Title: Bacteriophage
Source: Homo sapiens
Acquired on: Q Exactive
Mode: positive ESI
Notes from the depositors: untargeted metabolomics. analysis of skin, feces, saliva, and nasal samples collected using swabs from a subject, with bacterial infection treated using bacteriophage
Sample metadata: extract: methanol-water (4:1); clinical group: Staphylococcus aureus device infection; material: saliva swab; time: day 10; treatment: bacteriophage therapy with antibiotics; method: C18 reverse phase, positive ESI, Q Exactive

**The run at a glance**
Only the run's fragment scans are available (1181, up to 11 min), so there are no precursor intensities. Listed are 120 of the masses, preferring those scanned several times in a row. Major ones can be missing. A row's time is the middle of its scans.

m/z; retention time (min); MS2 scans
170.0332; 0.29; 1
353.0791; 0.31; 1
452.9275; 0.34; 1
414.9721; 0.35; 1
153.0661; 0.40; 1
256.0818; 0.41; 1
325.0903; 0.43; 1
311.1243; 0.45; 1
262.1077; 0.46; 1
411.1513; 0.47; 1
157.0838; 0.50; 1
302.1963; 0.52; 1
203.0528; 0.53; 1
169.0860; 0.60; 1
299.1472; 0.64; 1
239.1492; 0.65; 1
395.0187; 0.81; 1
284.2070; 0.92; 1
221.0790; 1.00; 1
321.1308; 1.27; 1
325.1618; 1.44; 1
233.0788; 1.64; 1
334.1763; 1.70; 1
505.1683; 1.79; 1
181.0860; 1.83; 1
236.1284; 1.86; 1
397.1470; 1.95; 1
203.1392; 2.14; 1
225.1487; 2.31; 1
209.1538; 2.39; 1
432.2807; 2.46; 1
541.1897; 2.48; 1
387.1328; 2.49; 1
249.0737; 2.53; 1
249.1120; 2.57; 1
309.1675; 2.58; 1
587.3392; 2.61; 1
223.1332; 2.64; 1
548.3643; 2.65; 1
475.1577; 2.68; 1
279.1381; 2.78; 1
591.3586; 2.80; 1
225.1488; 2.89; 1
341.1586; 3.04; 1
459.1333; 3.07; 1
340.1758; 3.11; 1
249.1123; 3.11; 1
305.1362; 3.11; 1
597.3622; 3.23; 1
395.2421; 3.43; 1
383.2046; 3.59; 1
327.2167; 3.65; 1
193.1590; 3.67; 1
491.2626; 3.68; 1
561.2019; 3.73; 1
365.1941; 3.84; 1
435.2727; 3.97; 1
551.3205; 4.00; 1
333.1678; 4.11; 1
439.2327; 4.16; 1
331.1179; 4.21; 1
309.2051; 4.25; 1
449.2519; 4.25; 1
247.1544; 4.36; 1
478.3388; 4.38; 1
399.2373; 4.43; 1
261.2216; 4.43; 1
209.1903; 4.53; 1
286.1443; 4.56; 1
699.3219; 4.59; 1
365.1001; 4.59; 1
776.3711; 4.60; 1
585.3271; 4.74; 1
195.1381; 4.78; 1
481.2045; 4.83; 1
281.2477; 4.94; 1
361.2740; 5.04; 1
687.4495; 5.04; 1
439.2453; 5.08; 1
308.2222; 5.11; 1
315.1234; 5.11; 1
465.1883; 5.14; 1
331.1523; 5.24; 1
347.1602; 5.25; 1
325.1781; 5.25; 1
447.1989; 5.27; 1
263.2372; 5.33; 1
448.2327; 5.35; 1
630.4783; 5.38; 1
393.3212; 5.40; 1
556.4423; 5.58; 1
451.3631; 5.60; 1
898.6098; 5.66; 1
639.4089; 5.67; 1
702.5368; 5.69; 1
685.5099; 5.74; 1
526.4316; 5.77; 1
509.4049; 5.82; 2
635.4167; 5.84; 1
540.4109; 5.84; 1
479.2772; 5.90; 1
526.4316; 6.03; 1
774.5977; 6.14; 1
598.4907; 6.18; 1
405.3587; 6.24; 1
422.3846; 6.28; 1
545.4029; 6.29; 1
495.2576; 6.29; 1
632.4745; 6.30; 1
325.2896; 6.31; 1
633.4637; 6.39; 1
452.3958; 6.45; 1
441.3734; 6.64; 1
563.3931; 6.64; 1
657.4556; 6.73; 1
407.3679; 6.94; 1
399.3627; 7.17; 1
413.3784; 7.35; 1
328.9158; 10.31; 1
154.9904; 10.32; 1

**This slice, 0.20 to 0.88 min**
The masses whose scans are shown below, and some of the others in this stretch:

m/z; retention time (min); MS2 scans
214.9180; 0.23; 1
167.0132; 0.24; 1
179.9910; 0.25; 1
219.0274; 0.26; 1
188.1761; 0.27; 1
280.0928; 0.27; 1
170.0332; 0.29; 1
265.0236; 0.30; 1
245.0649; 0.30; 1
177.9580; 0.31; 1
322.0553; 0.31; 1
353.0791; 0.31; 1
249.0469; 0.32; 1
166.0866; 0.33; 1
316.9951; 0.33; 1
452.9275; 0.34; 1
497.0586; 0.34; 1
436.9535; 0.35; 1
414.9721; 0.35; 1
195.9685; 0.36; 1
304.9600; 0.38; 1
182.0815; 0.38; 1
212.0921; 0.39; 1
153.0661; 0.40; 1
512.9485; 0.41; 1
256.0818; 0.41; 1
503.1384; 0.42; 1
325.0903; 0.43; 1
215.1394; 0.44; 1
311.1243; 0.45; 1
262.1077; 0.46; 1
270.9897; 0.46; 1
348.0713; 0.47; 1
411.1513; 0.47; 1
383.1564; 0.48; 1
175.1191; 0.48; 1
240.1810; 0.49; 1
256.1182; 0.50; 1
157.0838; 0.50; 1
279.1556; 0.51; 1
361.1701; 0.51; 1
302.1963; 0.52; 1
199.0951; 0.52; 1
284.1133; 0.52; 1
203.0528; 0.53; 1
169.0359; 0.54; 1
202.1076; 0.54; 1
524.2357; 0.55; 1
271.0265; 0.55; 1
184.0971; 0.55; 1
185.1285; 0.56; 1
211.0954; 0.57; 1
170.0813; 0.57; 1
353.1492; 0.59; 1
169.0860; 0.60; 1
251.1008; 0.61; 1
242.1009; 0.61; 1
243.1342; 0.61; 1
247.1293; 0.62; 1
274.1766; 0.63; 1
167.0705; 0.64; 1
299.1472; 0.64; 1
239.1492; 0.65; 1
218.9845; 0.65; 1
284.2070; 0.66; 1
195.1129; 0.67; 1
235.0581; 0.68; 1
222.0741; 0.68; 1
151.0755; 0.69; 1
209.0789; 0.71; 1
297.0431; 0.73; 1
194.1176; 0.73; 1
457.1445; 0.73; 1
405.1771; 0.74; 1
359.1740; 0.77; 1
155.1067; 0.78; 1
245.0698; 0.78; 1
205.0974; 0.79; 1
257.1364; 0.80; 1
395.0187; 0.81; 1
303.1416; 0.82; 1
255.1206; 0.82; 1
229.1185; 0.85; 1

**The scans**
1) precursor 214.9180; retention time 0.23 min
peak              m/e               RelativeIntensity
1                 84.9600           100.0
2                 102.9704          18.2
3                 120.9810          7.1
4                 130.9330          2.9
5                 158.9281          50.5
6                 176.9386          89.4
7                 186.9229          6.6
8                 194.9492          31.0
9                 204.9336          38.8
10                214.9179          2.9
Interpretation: Reads as inorganic or metal-containing ion.

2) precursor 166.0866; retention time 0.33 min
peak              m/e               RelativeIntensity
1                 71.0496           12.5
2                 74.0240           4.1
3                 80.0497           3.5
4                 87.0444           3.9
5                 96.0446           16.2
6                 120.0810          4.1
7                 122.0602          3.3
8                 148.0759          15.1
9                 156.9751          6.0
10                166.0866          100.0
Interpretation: Ion formula C9H12NO2+; adduct and structure open.
Annotated peaks:
71.0496 C4H7O+
74.0240 C2H4NO2+
80.0497 C5H6N+
87.0444 C4H7O2+
96.0446 C5H6NO+
120.0810 C8H10N+
122.0602 C7H8NO+
148.0759 C9H10NO+
166.0866 C9H12NO2+ precursor

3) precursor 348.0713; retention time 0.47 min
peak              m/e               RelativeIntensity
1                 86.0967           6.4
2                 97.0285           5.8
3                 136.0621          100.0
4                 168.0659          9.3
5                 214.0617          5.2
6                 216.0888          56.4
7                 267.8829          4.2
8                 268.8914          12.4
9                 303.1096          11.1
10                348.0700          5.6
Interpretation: Reads as inorganic or metal-containing ion. This scan alone may not settle the call.

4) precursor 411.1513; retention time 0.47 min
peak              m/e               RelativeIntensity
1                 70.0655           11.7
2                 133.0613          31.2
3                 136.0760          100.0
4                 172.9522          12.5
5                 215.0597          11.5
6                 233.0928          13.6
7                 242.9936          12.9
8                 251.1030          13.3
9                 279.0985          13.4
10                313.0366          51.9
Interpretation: Tentatively Tyr-Asp-Asn, NC(=O)CC(NC(=O)C(CC(=O)O)NC(=O)C(N)Cc1ccc(O)cc1)C(=O)O or a related isomer (C17H22N4O8, [M+H]+). Likely class: Polypeptides.
Annotated peaks:
70.0655 C4H8N+
133.0613 C4H9N2O3+
136.0760 C8H10NO+
233.0928 C12H13N2O3+
251.1030 C12H15N2O4+
279.0985 C13H15N2O5+

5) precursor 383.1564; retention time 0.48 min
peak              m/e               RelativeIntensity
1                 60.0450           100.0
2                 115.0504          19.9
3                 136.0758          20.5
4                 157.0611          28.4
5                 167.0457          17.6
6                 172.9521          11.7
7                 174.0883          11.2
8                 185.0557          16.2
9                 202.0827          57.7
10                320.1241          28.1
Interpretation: Tentatively Ser-Asn-Tyr, NC(=O)CC(NC(=O)C(N)CO)C(=O)NC(Cc1ccc(O)cc1)C(=O)O or a related isomer (C16H22N4O7, [M+H]+).
Annotated peaks:
60.0450 C2H6NO+
115.0504 C4H7N2O2+
136.0758 C8H10NO+
157.0611 C6H9N2O3+
167.0457 C7H7N2O3+
174.0883 C6H12N3O3+
185.0557 C7H9N2O4+
202.0827 C7H12N3O4+
320.1241 C15H18N3O5+

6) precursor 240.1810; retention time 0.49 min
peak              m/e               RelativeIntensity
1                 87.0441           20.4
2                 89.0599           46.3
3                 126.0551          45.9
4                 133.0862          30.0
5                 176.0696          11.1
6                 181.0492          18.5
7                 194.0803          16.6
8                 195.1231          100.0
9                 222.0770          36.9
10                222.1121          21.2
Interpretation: Ion formula C10H26NO5+; adduct and structure open. This scan alone may not settle the call.

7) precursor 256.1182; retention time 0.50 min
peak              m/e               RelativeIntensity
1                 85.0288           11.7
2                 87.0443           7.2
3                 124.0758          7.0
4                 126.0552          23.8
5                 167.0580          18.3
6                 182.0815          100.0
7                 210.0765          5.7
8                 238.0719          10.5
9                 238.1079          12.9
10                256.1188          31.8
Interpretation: Ion formula C12H18NO5+; adduct and structure open.
Annotated peaks:
85.0288 C4H5O2+
87.0443 C4H7O2+
124.0758 C7H10NO+
126.0552 C6H8NO2+
167.0580 C8H9NO3+•
182.0815 C9H12NO3+
210.0765 C10H12NO4+
238.1079 C12H16NO4+
256.1188 C12H18NO5+ precursor

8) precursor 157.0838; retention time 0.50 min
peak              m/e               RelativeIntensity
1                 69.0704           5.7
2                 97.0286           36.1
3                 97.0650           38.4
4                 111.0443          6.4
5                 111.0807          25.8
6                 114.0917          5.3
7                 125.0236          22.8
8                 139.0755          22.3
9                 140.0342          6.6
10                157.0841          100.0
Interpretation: Tentative composition C6H14NaO3+. The call may need more than this one scan.

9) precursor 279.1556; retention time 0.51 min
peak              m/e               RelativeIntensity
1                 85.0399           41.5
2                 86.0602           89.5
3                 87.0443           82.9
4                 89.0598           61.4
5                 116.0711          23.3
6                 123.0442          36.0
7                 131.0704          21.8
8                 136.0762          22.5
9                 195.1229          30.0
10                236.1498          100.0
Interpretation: Tentative composition C11H23N2O6+. Likely class: Carboxylic acids and derivatives.
Annotated peaks:
85.0399 C3H5N2O+
86.0602 C4H8NO+
87.0443 C4H7O2+
89.0598 C4H9O2+
116.0711 C5H10NO2+
123.0442 C7H7O2+
131.0704 C6H11O3+
136.0762 C8H10NO+
195.1229 C8H19O5+
236.1498 C10H22NO5+

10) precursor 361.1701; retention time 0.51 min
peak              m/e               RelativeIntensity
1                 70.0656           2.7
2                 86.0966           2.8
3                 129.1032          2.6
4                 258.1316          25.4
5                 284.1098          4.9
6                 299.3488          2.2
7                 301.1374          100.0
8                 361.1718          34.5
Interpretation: Ranked ion formulas (unconfirmed): C18H25N4O2S+ 0.17.

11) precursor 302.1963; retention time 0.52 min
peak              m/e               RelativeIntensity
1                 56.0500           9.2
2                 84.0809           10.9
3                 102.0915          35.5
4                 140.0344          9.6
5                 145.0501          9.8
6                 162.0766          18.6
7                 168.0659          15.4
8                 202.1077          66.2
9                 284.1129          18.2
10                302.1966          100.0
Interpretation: C15H28NO5+; most likely C15H27NO5 as [M+H]+. No structure assigned. This scan alone may not settle the call.
Chance of each structure for C15H27NO5 [M+H]+:
CC1(C)CC(OC(=O)CCC(=O)O)CC(C)(C)N1CCO 46%
CC1(C)CC(O)CC(C)(C)N1CCOC(=O)CCC(=O)O 3%
CCON1C(C)(C)CC(OC(=O)CCC(=O)O)CC1(C)C 3%
something else 48%
Annotated peaks:
56.0500 C3H6N+
84.0809 C5H10N+
102.0915 C5H12NO+
140.0344 C6H6NO3+
145.0501 C6H9O4+
162.0766 C6H12NO4+
202.1077 C9H16NO4+
302.1966 C15H28NO5+ precursor

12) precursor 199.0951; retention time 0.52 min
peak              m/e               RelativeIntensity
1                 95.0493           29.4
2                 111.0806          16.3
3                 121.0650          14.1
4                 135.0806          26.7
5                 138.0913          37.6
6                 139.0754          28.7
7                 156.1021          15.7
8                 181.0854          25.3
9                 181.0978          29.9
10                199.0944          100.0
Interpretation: Tentative composition C8H16NaO4+. Another ion of the same compound would help confirm this.

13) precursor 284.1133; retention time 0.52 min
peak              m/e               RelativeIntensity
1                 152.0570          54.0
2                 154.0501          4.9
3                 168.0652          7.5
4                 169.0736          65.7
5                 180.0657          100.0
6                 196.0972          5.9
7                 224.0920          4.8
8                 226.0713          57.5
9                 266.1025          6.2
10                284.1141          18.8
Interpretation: Ion formula C13H18NO6+; adduct and structure open. Likely class: Carboxylic acids and derivatives.
Annotated peaks:
154.0501 C7H8NO3+
168.0652 C8H10NO3+
169.0736 C8H11NO3+•
180.0657 C9H10NO3+
196.0972 C10H14NO3+
224.0920 C11H14NO4+
226.0713 C10H12NO5+
266.1025 C13H16NO5+
284.1141 C13H18NO6+ precursor

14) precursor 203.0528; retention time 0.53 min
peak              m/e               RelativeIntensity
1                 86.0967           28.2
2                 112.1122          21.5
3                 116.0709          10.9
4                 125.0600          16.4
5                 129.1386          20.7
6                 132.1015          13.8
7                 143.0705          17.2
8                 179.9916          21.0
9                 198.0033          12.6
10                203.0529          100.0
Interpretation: Not annotated.

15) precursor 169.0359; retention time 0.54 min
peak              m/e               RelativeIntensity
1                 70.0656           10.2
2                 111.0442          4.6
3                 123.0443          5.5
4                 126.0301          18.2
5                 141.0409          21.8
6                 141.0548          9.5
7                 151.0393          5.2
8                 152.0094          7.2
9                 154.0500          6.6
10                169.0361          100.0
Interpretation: [M+H]+ of C5H4N4O3; probably Uric acid, O=c1[nH]c(=O)c2[nH]c(O)nc2[nH]1 or a near isomer.

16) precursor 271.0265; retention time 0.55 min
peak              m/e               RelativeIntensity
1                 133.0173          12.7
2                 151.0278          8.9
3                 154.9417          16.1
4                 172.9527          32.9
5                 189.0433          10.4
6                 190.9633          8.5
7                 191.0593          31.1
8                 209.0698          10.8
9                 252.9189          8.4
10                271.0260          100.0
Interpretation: Precursor loses HPO3 to 191.0593.

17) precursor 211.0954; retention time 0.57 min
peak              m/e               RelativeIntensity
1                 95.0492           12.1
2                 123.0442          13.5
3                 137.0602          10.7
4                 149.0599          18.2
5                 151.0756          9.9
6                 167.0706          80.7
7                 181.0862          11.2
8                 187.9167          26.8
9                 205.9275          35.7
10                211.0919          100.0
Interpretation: Low-mass fragments fit 137.0602 C8H9O2+, 123.0442 C7H7O2+, 95.0492 C6H7O+.

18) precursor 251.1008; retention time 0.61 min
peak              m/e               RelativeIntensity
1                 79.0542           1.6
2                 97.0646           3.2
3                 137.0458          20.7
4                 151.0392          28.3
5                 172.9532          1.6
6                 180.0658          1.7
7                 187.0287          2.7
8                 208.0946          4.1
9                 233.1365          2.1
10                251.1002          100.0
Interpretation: Precursor loses HNCO to 208.0946. Low-mass fragments fit 97.0646 C6H9O+, 79.0542 C6H7+.

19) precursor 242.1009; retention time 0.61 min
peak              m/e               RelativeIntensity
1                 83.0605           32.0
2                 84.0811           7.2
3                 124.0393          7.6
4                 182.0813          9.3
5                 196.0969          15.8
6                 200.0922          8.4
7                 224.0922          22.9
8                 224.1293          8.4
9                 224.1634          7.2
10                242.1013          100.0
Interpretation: Low-mass fragments fit 124.0393 C6H6NO2+, 84.0811 C5H10N+, 83.0605 C4H7N2+. Possible markers: 84.0811 (lysine or pipecolate immonium).

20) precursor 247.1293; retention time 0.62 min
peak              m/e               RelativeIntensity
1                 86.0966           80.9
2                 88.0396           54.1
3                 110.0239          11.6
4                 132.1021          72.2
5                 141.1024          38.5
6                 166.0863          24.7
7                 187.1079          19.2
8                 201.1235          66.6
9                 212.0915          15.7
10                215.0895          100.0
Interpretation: C10H19N2O5+; most likely C10H18N2O5 as [M+H]+. No structure assigned. Likely class: Carboxylic acids and derivatives.
Chance of each structure for C10H18N2O5 [M+H]+:
Asp-Ile, CCC(C)C(NC(=O)C(N)CC(=O)O)C(=O)O 16%
aspartylleucine, CC(C)CC(NC(=O)C(N)CC(=O)O)C(=O)O 10%
something else 74%
Annotated peaks:
86.0966 C5H12N+
88.0396 C3H6NO2+
110.0239 C5H4NO2+
132.1021 C6H14NO2+
141.1024 C7H13N2O+
166.0863 C9H12NO2+
187.1079 C8H15N2O3+
201.1235 C9H17N2O3+
212.0915 C10H14NO4+

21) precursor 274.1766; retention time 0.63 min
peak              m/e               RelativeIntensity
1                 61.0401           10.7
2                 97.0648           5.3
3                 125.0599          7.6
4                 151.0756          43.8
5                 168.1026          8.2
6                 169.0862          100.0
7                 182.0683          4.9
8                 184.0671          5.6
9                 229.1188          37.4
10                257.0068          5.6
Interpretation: Precursor loses C2H7N to 229.1188. Ranked ion formulas (unconfirmed): C12H24N3O4+ 0.80. Top candidate: [M+H]+ of C12H23N3O4. If C12H24N3O4+: assigned product ions: 229.1188 C10H17N2O4+, 169.0862 C9H13O3+, 168.1026 C9H14NO2+, 151.0756 C9H11O2+, 125.0599 C7H9O2+, 97.0648 C6H9O+.

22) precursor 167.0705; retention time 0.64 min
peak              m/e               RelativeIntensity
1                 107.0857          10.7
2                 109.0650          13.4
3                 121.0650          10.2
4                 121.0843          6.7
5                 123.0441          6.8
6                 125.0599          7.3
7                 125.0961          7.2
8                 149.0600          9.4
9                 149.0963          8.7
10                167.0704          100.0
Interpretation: Ion formula C9H11O3+; adduct and structure open.
Annotated peaks:
109.0650 C7H9O+
121.0650 C8H9O+
123.0441 C7H7O2+
125.0599 C7H9O2+
149.0600 C9H9O2+
167.0704 C9H11O3+ precursor

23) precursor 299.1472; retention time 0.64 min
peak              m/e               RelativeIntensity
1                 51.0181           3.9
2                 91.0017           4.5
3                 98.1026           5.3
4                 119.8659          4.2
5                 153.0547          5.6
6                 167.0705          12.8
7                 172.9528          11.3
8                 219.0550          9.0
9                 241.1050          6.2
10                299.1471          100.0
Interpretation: Tentative composition C13H24NaO6+. This scan alone may not settle the call.

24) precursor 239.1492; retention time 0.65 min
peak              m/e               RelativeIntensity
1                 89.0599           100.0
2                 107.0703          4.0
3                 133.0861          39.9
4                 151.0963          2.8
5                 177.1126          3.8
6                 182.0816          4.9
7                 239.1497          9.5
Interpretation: Ion formula C10H23O6+; adduct and structure open. Likely class: Organooxygen compounds. May be an in-source fragment.
Annotated peaks:
89.0599 C4H9O2+
107.0703 C4H11O3+
133.0861 C6H13O3+
239.1497 C10H23O6+ precursor

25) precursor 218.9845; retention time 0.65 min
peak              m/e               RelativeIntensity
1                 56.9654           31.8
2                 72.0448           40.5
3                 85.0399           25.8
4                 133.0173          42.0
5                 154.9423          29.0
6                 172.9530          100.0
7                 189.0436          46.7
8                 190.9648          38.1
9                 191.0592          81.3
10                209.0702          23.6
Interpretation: No confident match or formula.

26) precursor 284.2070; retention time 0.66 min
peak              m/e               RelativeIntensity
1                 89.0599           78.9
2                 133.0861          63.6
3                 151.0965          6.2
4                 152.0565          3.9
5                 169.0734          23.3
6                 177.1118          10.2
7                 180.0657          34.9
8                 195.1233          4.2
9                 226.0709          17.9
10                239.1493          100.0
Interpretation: Tentatively 3,6,9,12,15-Pentaoxaheptadecan-1-ol, CCOCCOCCOCCOCCOCCO (C12H26O6, [M+NH4]+). Likely class: Organooxygen compounds.
Chance of each structure for C12H26O6 [M+NH4]+:
3,6,9,12,15-Pentaoxaheptadecan-1-ol, CCOCCOCCOCCOCCOCCO 52%
something else 48%
Annotated peaks:
89.0599 C4H9O2+
133.0861 C6H13O3+
151.0965 C6H15O4+
195.1233 C8H19O5+
239.1493 C10H23O6+

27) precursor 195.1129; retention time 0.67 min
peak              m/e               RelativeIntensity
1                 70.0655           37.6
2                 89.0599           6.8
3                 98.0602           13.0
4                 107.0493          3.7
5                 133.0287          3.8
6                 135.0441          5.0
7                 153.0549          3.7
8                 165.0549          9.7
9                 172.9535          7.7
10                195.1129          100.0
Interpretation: C10H15N2O2+; most likely C10H14N2O2 as [M+H]+. No structure assigned.
Chance of each structure for C10H14N2O2 [M+H]+:
O=C1C2CCCN2C(=O)C2CCCN12 41%
C=CCC1NC(=O)C2CCCN2C1=O 6%
something else 53%
Annotated peaks:
70.0655 C4H8N+
98.0602 C5H8NO+
107.0493 C7H7O+
135.0441 C8H7O2+
195.1129 C10H15N2O2+ precursor

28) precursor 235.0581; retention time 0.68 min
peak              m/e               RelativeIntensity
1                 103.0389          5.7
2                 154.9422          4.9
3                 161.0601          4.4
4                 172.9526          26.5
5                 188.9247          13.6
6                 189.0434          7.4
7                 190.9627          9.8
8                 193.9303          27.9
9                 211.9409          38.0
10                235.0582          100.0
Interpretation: Ion formula C10H12NaO5+; adduct and structure open. Another ion of the same compound would help confirm this.

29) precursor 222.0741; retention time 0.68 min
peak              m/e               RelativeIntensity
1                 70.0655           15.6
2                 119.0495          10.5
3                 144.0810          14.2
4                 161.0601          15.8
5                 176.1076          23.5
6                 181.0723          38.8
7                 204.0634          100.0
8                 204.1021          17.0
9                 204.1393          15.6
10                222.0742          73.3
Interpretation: Precursor loses H2O to 204.0634. Low-mass fragments fit 70.0655 C4H8N+. Possible markers: 70.0655 (proline immonium).

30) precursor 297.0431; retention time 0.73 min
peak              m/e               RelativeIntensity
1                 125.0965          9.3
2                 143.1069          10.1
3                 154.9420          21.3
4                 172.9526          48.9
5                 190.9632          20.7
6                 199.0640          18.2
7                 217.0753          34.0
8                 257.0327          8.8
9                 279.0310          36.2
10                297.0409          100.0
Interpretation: Not annotated.

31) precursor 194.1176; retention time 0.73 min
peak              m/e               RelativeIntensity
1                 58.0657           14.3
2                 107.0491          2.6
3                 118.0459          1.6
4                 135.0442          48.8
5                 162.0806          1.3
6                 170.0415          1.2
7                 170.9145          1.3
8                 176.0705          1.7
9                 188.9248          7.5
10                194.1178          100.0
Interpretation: Tentatively (4-carboxyphenyl)methyl-trimethylazanium, C[N+](C)(C)Cc1ccc(C(=O)O)cc1 or a related isomer (C11H16NO2, [M]+).
Chance of each structure for C11H16NO2 [M]+:
(4-carboxyphenyl)methyl-trimethylazanium, C[N+](C)(C)Cc1ccc(C(=O)O)cc1 50%
(3-carboxyphenyl)methyl-trimethylazanium, C[N+](C)(C)Cc1cccc(C(=O)O)c1 6%
something else 44%
Annotated peaks:
58.0657 C3H8N+
107.0491 C7H7O+
135.0442 C8H7O2+
194.1178 C11H16NO2+ precursor

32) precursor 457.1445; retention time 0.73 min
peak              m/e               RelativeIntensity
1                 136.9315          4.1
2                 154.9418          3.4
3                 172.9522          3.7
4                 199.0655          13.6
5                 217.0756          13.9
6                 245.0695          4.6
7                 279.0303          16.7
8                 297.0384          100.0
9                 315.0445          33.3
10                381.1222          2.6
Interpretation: Unassigned.

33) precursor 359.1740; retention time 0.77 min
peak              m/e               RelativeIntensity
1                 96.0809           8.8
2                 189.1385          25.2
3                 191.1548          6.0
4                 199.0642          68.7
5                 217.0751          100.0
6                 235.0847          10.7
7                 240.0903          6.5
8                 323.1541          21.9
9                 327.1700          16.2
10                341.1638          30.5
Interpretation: Precursor loses H2O to 341.1638, 2 H2O to 323.1541. Low-mass fragments fit 96.0809 C6H10N+.

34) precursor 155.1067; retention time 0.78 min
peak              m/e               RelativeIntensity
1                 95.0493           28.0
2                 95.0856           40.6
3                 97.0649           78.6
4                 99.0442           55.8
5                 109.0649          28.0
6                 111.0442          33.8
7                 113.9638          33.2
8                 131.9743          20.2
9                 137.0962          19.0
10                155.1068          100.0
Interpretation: C9H15O2+; most likely C9H14O2 as [M+H]+. No structure assigned.
Annotated peaks:
95.0493 C6H7O+
95.0856 C7H11+
97.0649 C6H9O+
99.0442 C5H7O2+
109.0649 C7H9O+
111.0442 C6H7O2+
137.0962 C9H13O+
155.1068 C9H15O2+ precursor

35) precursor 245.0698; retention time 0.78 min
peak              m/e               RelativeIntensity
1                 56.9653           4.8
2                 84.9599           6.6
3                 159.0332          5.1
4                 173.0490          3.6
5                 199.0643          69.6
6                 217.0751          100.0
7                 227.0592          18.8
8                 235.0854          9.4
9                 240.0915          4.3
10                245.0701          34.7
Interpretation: Reads as metal adduct ion.

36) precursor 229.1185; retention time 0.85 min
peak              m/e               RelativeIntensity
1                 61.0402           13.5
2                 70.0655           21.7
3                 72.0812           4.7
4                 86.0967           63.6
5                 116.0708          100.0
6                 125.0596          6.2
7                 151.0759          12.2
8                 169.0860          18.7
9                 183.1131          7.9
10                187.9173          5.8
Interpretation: Tentative composition C10H17N2O4+. Likely class: Carboxylic acids and derivatives.
Annotated peaks:
70.0655 C4H8N+
72.0812 C4H10N+
86.0967 C5H12N+
116.0708 C5H10NO2+
125.0596 C7H9O2+
151.0759 C9H11O2+
169.0860 C9H13O3+
183.1131 C9H15N2O2+

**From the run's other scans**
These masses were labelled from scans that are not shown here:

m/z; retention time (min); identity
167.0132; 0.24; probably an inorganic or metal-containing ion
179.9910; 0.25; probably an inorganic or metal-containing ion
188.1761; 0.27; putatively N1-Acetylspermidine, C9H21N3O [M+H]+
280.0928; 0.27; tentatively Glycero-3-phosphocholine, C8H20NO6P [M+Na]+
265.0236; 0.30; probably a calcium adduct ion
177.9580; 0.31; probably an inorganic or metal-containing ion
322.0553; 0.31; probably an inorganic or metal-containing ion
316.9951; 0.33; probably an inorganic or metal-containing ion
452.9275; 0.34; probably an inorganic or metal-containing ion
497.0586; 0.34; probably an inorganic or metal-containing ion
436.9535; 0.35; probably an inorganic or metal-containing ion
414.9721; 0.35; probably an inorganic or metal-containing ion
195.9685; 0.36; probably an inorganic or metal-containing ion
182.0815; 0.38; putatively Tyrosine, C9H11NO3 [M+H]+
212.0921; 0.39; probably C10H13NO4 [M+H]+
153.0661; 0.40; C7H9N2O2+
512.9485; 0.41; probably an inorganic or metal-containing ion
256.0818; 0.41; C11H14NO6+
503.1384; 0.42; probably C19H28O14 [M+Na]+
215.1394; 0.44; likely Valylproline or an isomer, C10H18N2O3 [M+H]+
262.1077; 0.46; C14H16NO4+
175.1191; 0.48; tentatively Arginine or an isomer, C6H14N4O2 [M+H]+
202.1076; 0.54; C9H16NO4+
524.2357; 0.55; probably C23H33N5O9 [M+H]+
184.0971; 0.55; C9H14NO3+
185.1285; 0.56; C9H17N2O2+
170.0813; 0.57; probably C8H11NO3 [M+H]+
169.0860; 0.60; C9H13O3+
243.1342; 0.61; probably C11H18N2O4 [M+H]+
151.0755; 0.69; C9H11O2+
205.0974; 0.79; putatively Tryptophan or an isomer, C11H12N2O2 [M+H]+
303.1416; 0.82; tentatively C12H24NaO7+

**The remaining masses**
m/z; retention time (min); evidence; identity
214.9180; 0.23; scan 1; probably an inorganic or metal-containing ion
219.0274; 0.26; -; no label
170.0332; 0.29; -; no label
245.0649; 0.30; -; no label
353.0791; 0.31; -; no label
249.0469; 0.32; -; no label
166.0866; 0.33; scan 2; C9H12NO2+
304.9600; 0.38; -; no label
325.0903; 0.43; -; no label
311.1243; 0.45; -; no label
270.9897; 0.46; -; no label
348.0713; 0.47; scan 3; probably an inorganic or metal-containing ion
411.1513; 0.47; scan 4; tentatively Tyr-Asp-Asn or an isomer, C17H22N4O8 [M+H]+
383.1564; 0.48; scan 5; tentatively Ser-Asn-Tyr or an isomer, C16H22N4O7 [M+H]+
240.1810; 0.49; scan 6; probably C10H26NO5+
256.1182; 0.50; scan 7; C12H18NO5+
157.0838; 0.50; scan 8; tentatively C6H14NaO3+
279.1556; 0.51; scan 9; tentatively C11H23N2O6+
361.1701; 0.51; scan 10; no label
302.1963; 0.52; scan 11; probably C15H27NO5 [M+H]+
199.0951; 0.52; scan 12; tentatively C8H16NaO4+
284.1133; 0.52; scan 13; C13H18NO6+
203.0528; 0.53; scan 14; no label
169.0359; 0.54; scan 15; likely Uric acid or an isomer, C5H4N4O3 [M+H]+
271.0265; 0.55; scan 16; no label
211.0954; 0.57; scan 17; no label
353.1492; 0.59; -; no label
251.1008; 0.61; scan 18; no label
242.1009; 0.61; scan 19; no label
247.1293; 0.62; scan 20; probably C10H18N2O5 [M+H]+
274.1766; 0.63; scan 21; no label
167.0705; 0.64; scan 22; C9H11O3+
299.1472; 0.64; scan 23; tentatively C13H24NaO6+
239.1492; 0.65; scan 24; C10H23O6+
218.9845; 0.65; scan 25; no label
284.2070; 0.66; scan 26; tentatively 3,6,9,12,15-Pentaoxaheptadecan-1-ol, C12H26O6 [M+NH4]+, usually a lab contaminant
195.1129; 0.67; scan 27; probably C10H14N2O2 [M+H]+
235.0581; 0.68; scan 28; probably C10H12NaO5+
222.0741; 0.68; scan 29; no label
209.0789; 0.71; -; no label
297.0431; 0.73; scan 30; no label
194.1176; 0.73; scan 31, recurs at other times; tentatively (4-carboxyphenyl)methyl-trimethylazanium or an isomer, C11H16NO2 [M]+, usually a lab contaminant (perhaps background, or a peak's tail)
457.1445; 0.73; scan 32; no label
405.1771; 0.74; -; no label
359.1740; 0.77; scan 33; no label
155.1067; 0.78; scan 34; probably C9H14O2 [M+H]+
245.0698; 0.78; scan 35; probably a metal adduct ion
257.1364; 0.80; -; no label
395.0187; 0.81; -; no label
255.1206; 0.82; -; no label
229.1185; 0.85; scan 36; tentatively C10H17N2O4+